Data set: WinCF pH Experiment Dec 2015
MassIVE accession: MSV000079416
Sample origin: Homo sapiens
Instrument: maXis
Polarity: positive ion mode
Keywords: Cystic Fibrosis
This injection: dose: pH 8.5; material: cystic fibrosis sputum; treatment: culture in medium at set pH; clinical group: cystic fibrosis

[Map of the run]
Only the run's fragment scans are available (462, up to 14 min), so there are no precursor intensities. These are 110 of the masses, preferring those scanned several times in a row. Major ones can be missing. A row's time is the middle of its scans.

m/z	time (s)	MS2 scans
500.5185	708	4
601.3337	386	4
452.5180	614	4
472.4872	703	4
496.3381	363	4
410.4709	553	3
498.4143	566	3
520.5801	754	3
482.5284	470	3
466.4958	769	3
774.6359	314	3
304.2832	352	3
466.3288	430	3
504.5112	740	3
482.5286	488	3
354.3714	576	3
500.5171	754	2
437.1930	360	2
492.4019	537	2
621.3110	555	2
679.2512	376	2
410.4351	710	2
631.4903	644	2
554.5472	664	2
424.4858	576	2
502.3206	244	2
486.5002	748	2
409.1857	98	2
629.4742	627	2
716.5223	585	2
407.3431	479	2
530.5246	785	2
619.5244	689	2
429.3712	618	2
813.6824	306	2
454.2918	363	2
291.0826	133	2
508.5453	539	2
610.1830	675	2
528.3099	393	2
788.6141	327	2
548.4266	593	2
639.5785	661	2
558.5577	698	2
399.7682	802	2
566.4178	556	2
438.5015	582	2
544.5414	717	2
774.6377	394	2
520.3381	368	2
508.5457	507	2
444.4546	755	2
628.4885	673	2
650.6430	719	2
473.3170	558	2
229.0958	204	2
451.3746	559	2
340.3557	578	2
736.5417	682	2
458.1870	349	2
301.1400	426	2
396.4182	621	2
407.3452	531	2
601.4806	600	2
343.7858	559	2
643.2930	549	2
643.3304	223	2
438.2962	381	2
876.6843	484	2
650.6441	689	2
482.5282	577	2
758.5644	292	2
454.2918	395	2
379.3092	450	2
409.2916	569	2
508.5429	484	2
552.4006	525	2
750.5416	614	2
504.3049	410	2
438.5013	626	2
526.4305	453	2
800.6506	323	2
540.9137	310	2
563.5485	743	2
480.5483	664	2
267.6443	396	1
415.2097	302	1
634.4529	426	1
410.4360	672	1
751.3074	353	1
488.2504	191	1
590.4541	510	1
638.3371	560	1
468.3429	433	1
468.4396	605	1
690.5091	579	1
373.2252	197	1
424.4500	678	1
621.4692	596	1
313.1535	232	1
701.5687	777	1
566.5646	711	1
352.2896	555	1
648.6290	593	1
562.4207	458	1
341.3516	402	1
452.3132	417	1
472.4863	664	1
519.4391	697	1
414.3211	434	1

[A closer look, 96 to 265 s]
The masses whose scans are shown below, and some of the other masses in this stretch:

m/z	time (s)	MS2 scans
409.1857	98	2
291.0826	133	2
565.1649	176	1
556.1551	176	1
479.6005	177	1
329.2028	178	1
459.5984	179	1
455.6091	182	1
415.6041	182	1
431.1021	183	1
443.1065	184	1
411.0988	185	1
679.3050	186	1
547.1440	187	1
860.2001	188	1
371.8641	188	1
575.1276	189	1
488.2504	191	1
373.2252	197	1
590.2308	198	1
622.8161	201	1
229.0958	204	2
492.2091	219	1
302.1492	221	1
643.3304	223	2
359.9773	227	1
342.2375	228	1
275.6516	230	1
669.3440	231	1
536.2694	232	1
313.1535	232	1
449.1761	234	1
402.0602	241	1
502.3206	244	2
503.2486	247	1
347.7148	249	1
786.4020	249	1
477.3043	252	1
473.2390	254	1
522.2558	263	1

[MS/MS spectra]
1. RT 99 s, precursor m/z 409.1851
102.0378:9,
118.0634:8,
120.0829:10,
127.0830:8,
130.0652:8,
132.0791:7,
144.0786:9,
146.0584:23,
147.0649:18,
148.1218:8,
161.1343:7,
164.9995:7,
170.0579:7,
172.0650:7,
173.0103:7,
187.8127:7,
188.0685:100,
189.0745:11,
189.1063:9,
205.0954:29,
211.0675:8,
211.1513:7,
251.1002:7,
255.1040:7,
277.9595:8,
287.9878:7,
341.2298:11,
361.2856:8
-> C22H25N4O4+; most likely C22H24N4O4 as [M+H]+. No structure assigned. Estimated probability 0.83.
Fragment ions:
m/z 130.0652 C9H8N+
m/z 132.0791 C9H10N+
m/z 188.0685 C9H8N4O+•
m/z 205.0954 C11H13N2O2+
m/z 251.1002 C12H15N2O4+ (C10H10N2 lost)

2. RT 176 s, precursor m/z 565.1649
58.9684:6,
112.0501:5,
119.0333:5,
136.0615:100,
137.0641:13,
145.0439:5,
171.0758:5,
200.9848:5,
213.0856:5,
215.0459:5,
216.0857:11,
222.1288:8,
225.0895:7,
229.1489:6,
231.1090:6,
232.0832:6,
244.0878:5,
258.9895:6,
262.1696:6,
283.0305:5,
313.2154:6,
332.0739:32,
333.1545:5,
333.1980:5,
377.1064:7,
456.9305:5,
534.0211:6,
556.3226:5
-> C20H26N10O8P+; most likely C20H25N10O8P as [M+H]+. No structure assigned. Estimated probability 0.74. Likely class: Purine nucleotides.
Fragment ions:
m/z 112.0501 C4H6N3O+
m/z 119.0333 C4H7O4+
m/z 136.0615 C5H6N5+
Possible structures for C20H25N10O8P [M+H]+ (probability):
0.21 dApdA, Nc1ncnc2c1ncn2C1CC(O)C(COP(=O)(O)OC2CC(n3cnc4c(N)ncnc43)OC2CO)O1
0.13 Nc1ncnc2c1ncn2C1CC(O)C(COP(=O)(O)OCC2OC(n3cnc4c(N)ncnc43)CC2O)O1
0.12 Nc1ncnc2c1ncn2C1CC(O)C(COP(=O)(O)OC2CC(CO)OC2n2cnc3c(N)ncnc32)O1
0.07 Cc1cn(C2CC(N=[N+]=[N-])C(COP(=O)(O)OCC3CCC(n4cnc5c(N)ncnc54)O3)O2)c(=O)[nH]c1=O
0.47 other

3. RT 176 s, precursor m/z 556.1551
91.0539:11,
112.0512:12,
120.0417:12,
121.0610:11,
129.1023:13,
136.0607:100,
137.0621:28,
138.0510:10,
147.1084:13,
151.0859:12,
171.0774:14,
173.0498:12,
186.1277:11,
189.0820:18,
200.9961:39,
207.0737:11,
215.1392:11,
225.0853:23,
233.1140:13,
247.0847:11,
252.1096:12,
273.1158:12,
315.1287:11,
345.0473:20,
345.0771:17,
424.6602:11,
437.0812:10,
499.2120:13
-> By mass alone: 129.1023 C6H13N2O+, 91.0539 C7H7+. Formula: undetermined. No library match.

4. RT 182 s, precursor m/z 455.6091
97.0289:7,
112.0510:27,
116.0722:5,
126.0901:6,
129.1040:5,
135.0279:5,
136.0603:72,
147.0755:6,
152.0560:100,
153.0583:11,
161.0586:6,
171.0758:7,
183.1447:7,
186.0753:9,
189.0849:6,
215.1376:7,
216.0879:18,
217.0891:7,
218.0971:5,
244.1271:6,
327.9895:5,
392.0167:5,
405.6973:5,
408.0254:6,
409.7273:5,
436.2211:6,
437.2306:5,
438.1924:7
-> By mass alone: 147.0755 C5H11N2O3+, 97.0289 C5H5O2+. Formula: undetermined. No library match.

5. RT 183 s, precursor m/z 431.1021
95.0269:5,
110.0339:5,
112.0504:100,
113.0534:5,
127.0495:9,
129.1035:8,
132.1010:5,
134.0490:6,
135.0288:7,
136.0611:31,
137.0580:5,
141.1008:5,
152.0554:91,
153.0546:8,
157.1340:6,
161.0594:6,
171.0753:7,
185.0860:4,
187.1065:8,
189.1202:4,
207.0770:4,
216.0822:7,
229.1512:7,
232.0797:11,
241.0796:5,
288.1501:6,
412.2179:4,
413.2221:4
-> By mass alone: 171.0753 C7H11N2O3+, 157.1340 C8H17N2O+, 153.0546 C8H9O3+, 127.0495 C5H7N2O2+. Formula: undetermined. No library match.

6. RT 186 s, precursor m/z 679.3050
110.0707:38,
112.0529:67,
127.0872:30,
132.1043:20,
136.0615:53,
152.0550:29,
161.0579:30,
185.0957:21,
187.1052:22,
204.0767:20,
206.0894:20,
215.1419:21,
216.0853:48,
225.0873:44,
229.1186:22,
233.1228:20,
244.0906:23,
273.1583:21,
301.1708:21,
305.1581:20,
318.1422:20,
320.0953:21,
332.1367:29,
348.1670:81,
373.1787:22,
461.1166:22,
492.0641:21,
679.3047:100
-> By mass alone: 127.0872 C6H11N2O+. Formula: undetermined. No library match.

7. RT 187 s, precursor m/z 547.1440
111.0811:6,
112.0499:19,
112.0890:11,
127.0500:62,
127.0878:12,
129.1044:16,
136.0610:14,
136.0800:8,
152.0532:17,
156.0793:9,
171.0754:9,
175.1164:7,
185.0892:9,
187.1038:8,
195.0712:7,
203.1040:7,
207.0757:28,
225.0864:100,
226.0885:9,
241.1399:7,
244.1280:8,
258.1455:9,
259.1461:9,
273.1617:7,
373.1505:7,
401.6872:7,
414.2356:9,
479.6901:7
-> By mass alone: 171.0754 C7H11N2O3+, 111.0811 C7H11O+. Formula: undetermined. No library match.

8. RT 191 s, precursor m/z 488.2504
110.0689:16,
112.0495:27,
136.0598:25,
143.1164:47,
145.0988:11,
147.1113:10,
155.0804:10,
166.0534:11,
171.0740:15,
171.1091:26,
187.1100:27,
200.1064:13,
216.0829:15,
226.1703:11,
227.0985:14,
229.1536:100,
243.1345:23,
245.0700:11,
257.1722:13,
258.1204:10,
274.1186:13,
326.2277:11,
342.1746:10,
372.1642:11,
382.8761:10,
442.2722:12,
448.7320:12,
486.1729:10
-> By mass alone: 147.1113 C6H15N2O2+, 112.0495 C4H6N3O+. Formula: undetermined. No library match.

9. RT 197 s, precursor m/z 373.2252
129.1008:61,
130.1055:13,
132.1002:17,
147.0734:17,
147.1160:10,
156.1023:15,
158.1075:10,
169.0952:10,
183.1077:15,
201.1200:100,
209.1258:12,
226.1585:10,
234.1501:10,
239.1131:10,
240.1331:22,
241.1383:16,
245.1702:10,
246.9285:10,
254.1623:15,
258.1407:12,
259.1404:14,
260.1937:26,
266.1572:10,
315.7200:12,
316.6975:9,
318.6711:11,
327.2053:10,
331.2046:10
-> By mass alone: 156.1023 C8H14NO2+, 147.1160 C11H15+. Formula: undetermined. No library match.

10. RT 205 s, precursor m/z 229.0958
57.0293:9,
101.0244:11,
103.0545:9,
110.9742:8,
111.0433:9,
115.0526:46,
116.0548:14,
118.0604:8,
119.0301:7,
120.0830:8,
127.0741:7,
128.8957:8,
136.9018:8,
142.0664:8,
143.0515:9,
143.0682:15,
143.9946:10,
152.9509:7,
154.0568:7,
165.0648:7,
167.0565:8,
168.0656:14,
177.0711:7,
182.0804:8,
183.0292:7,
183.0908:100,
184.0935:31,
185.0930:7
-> C13H13N2O2+; most likely C13H12N2O2 as [M+H]+. No structure assigned. Much of the strong signal is not assigned to this ion.

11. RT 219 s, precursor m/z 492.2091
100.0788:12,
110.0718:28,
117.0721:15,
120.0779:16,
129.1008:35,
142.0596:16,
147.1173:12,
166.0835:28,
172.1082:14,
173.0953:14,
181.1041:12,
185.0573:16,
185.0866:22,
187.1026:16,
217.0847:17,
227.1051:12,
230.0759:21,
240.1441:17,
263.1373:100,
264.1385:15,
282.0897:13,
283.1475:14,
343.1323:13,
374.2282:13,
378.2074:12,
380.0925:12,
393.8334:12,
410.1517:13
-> By mass alone: 147.1173 C11H15+, 142.0596 C5H8N3O2+. Formula: undetermined. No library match.

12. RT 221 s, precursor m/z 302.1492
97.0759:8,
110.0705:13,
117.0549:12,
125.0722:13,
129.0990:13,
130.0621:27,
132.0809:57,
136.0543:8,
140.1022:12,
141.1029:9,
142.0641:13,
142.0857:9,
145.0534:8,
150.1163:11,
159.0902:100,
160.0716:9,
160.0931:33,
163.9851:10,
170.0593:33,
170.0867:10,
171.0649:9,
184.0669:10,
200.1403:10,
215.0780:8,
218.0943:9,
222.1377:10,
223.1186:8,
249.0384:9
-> By mass alone: 142.0641 C10H8N+, 132.0809 C9H10N+, 117.0549 C5H9O3+, 97.0759 C5H9N2+. Candidate ion formulas, none certain: C16H20N3O3+, score 0.14. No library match.

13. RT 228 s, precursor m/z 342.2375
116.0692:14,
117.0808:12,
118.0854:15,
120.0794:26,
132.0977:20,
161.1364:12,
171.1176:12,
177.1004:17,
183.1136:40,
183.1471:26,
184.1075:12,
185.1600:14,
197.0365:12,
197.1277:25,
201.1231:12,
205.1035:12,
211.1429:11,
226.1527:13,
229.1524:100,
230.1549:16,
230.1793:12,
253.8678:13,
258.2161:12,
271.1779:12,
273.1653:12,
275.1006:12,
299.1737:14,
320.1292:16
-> By mass alone: 118.0854 C5H12NO2+, 116.0692 C5H10NO2+. Formula: undetermined. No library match.

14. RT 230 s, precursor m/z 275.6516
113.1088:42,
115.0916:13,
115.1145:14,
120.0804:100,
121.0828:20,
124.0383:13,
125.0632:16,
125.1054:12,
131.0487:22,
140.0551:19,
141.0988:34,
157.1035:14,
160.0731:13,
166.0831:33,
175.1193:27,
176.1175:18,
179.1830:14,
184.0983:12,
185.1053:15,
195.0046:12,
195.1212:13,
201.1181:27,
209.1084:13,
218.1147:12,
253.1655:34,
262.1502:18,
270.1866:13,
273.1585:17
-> Formula: undetermined. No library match.

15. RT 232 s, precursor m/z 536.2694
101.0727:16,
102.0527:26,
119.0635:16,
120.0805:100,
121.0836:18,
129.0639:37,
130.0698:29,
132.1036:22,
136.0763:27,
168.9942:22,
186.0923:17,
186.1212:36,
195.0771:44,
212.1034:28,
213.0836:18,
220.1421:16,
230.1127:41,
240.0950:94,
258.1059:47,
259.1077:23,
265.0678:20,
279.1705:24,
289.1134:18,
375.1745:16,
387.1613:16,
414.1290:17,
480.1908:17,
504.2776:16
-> By mass alone: 136.0763 C8H10NO+, 120.0805 C8H10N+. Commonly read as 136.0763 (tyrosine immonium), 120.0805 (phenylalanine immonium), though other structures fit. Formula: undetermined. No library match.

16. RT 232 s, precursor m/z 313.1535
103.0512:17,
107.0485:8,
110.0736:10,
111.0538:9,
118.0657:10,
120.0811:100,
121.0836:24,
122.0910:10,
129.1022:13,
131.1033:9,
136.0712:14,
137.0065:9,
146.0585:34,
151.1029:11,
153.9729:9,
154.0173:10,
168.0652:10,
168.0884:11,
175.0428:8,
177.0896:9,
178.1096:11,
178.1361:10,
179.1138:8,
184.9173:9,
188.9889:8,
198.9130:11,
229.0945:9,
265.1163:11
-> C18H21N2O3+; most likely C18H20N2O3 as [M+H]+. No structure assigned. Estimated probability 0.86. Likely class: Carboxylic acids and derivatives.
Fragment ions:
m/z 107.0485 C7H7O+
m/z 111.0538 C5H7N2O+
m/z 118.0657 C8H8N+ (C10H13NO3 lost)
m/z 120.0811 C8H10N+ (C10H11NO3 lost)
m/z 129.1022 C6H13N2O+ (C12H8O2 lost)
m/z 146.0585 C9H8NO+ (C9H13NO2 lost)
m/z 168.0652 C8H10NO3+ (C10H11N lost)
m/z 168.0884 C8H12N2O2+•
m/z 177.0896 C11H13O2+ (C7H8N2O lost)
m/z 178.1096 C10H14N2O+•
Possible structures for C18H20N2O3 [M+H]+ (probability):
0.35 Phe-Phe, NC(Cc1ccccc1)C(=O)NC(Cc1ccccc1)C(=O)O
0.07 Cc1ccc(NC(=O)NC(Cc2ccccc2)C(=O)O)cc1C
0.58 other

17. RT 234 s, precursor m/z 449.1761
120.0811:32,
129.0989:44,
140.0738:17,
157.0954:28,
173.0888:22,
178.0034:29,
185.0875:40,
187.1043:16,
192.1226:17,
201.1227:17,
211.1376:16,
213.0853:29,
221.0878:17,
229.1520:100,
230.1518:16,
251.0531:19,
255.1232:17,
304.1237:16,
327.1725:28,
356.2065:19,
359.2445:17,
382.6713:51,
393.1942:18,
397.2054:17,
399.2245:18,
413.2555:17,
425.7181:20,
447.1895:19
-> By mass alone: 120.0811 C8H10N+. Commonly read as 120.0811 (phenylalanine immonium), though other structures fit. Formula: undetermined. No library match.

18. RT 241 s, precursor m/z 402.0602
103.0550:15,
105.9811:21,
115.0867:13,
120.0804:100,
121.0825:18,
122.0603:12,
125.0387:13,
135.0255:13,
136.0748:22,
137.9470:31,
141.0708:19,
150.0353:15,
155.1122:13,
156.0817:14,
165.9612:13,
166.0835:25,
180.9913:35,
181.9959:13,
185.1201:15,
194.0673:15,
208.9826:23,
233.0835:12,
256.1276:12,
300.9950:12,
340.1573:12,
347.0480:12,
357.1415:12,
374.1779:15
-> By mass alone: 122.0603 C7H8NO+, 120.0804 C8H10N+, 115.0867 C5H11N2O+, 103.0550 C8H7+. Commonly read as 120.0804 (phenylalanine immonium), though other structures fit. Formula: undetermined. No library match.

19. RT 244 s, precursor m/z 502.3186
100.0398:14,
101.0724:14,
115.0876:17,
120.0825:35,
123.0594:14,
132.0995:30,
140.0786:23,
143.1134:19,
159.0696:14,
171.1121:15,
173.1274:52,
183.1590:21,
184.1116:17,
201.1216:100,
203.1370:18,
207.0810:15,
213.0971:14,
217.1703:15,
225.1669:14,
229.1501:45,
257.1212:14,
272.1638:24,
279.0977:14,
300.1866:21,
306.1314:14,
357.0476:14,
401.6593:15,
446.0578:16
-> By mass alone: 100.0398 C4H6NO2+. Formula: undetermined. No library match.

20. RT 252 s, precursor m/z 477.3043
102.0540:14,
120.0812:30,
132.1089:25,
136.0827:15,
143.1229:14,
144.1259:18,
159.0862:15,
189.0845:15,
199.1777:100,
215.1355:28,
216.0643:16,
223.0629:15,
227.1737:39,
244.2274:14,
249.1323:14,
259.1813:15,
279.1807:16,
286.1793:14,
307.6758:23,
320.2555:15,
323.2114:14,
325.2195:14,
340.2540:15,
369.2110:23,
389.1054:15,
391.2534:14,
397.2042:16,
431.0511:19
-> By mass alone: 120.0812 C8H10N+, 102.0540 C4H8NO2+. Commonly read as 120.0812 (phenylalanine immonium), though other structures fit. Formula: undetermined. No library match.

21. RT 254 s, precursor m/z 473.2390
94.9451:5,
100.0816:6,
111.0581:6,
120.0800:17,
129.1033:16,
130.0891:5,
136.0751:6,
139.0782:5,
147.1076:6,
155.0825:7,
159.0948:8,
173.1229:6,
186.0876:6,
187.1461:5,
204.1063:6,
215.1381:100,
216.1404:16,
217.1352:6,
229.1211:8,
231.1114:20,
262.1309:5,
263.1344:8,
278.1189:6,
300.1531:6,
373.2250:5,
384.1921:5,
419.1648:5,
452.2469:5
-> Tentative composition C24H33N4O6+. The call may need more than this one scan. Estimated probability 0.67.
Fragment ions:
m/z 120.0800 C8H10N+
m/z 136.0751 C8H10NO+
m/z 186.0876 C7H12N3O3+
m/z 187.1461 C14H19+
m/z 215.1381 C10H19N2O3+
m/z 229.1211 C15H17O2+
m/z 231.1114 C13H15N2O2+
m/z 263.1344 C9H19N4O5+
m/z 300.1531 C13H22N3O5+ (C11H11NO lost)
m/z 384.1921 C21H26N3O4+ (C3H7NO2 lost)
Possible structures for C24H32N4O6 [M+H]+ (probability):
0.12 CC(C)C(NC(=O)C1CCCN1C(=O)C(Cc1ccccc1)NC(=O)C1CCC(=O)N1)C(=O)O (in silico)
0.88 other

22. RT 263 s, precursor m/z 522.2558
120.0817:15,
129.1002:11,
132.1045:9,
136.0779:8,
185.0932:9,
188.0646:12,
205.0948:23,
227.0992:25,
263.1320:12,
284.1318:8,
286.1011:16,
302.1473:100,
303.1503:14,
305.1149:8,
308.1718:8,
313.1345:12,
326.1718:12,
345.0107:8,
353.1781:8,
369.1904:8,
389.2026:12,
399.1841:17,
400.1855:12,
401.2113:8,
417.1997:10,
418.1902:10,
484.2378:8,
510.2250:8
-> Tentative composition C25H42NNaO7P+. The call may need more than this one scan. Estimated probability 0.51.
Fragment ions:
m/z 205.0948 C7H19NaO3P+
m/z 302.1473 C12H26NNaO4P+
m/z 305.1149 C13H22O6P+
m/z 389.2026 C17H35NaO6P+ (C8H7NO lost)

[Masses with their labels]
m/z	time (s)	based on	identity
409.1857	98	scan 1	probably C22H24N4O4 [M+H]+
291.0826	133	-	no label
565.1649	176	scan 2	probably C20H25N10O8P [M+H]+
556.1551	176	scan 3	no label
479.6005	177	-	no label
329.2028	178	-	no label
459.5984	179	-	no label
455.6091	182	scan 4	no label
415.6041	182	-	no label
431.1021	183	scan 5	no label
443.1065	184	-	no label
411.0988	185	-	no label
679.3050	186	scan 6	no label
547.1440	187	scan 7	no label
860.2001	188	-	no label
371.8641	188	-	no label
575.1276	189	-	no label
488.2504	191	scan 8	no label
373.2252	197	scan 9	no label
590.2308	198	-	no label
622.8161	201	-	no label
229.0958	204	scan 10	probably C13H12N2O2 [M+H]+ (the spectrum may be mixed)
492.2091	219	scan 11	no label
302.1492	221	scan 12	no label
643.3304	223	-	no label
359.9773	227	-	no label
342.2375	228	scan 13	no label
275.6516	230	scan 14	no label
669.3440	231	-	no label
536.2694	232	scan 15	no label
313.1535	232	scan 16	probably C18H20N2O3 [M+H]+
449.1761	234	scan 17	no label
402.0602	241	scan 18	no label
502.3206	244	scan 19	no label
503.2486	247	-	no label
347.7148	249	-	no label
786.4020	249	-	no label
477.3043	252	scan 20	no label
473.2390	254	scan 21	tentatively C24H33N4O6+
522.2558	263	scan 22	tentatively C25H42NNaO7P+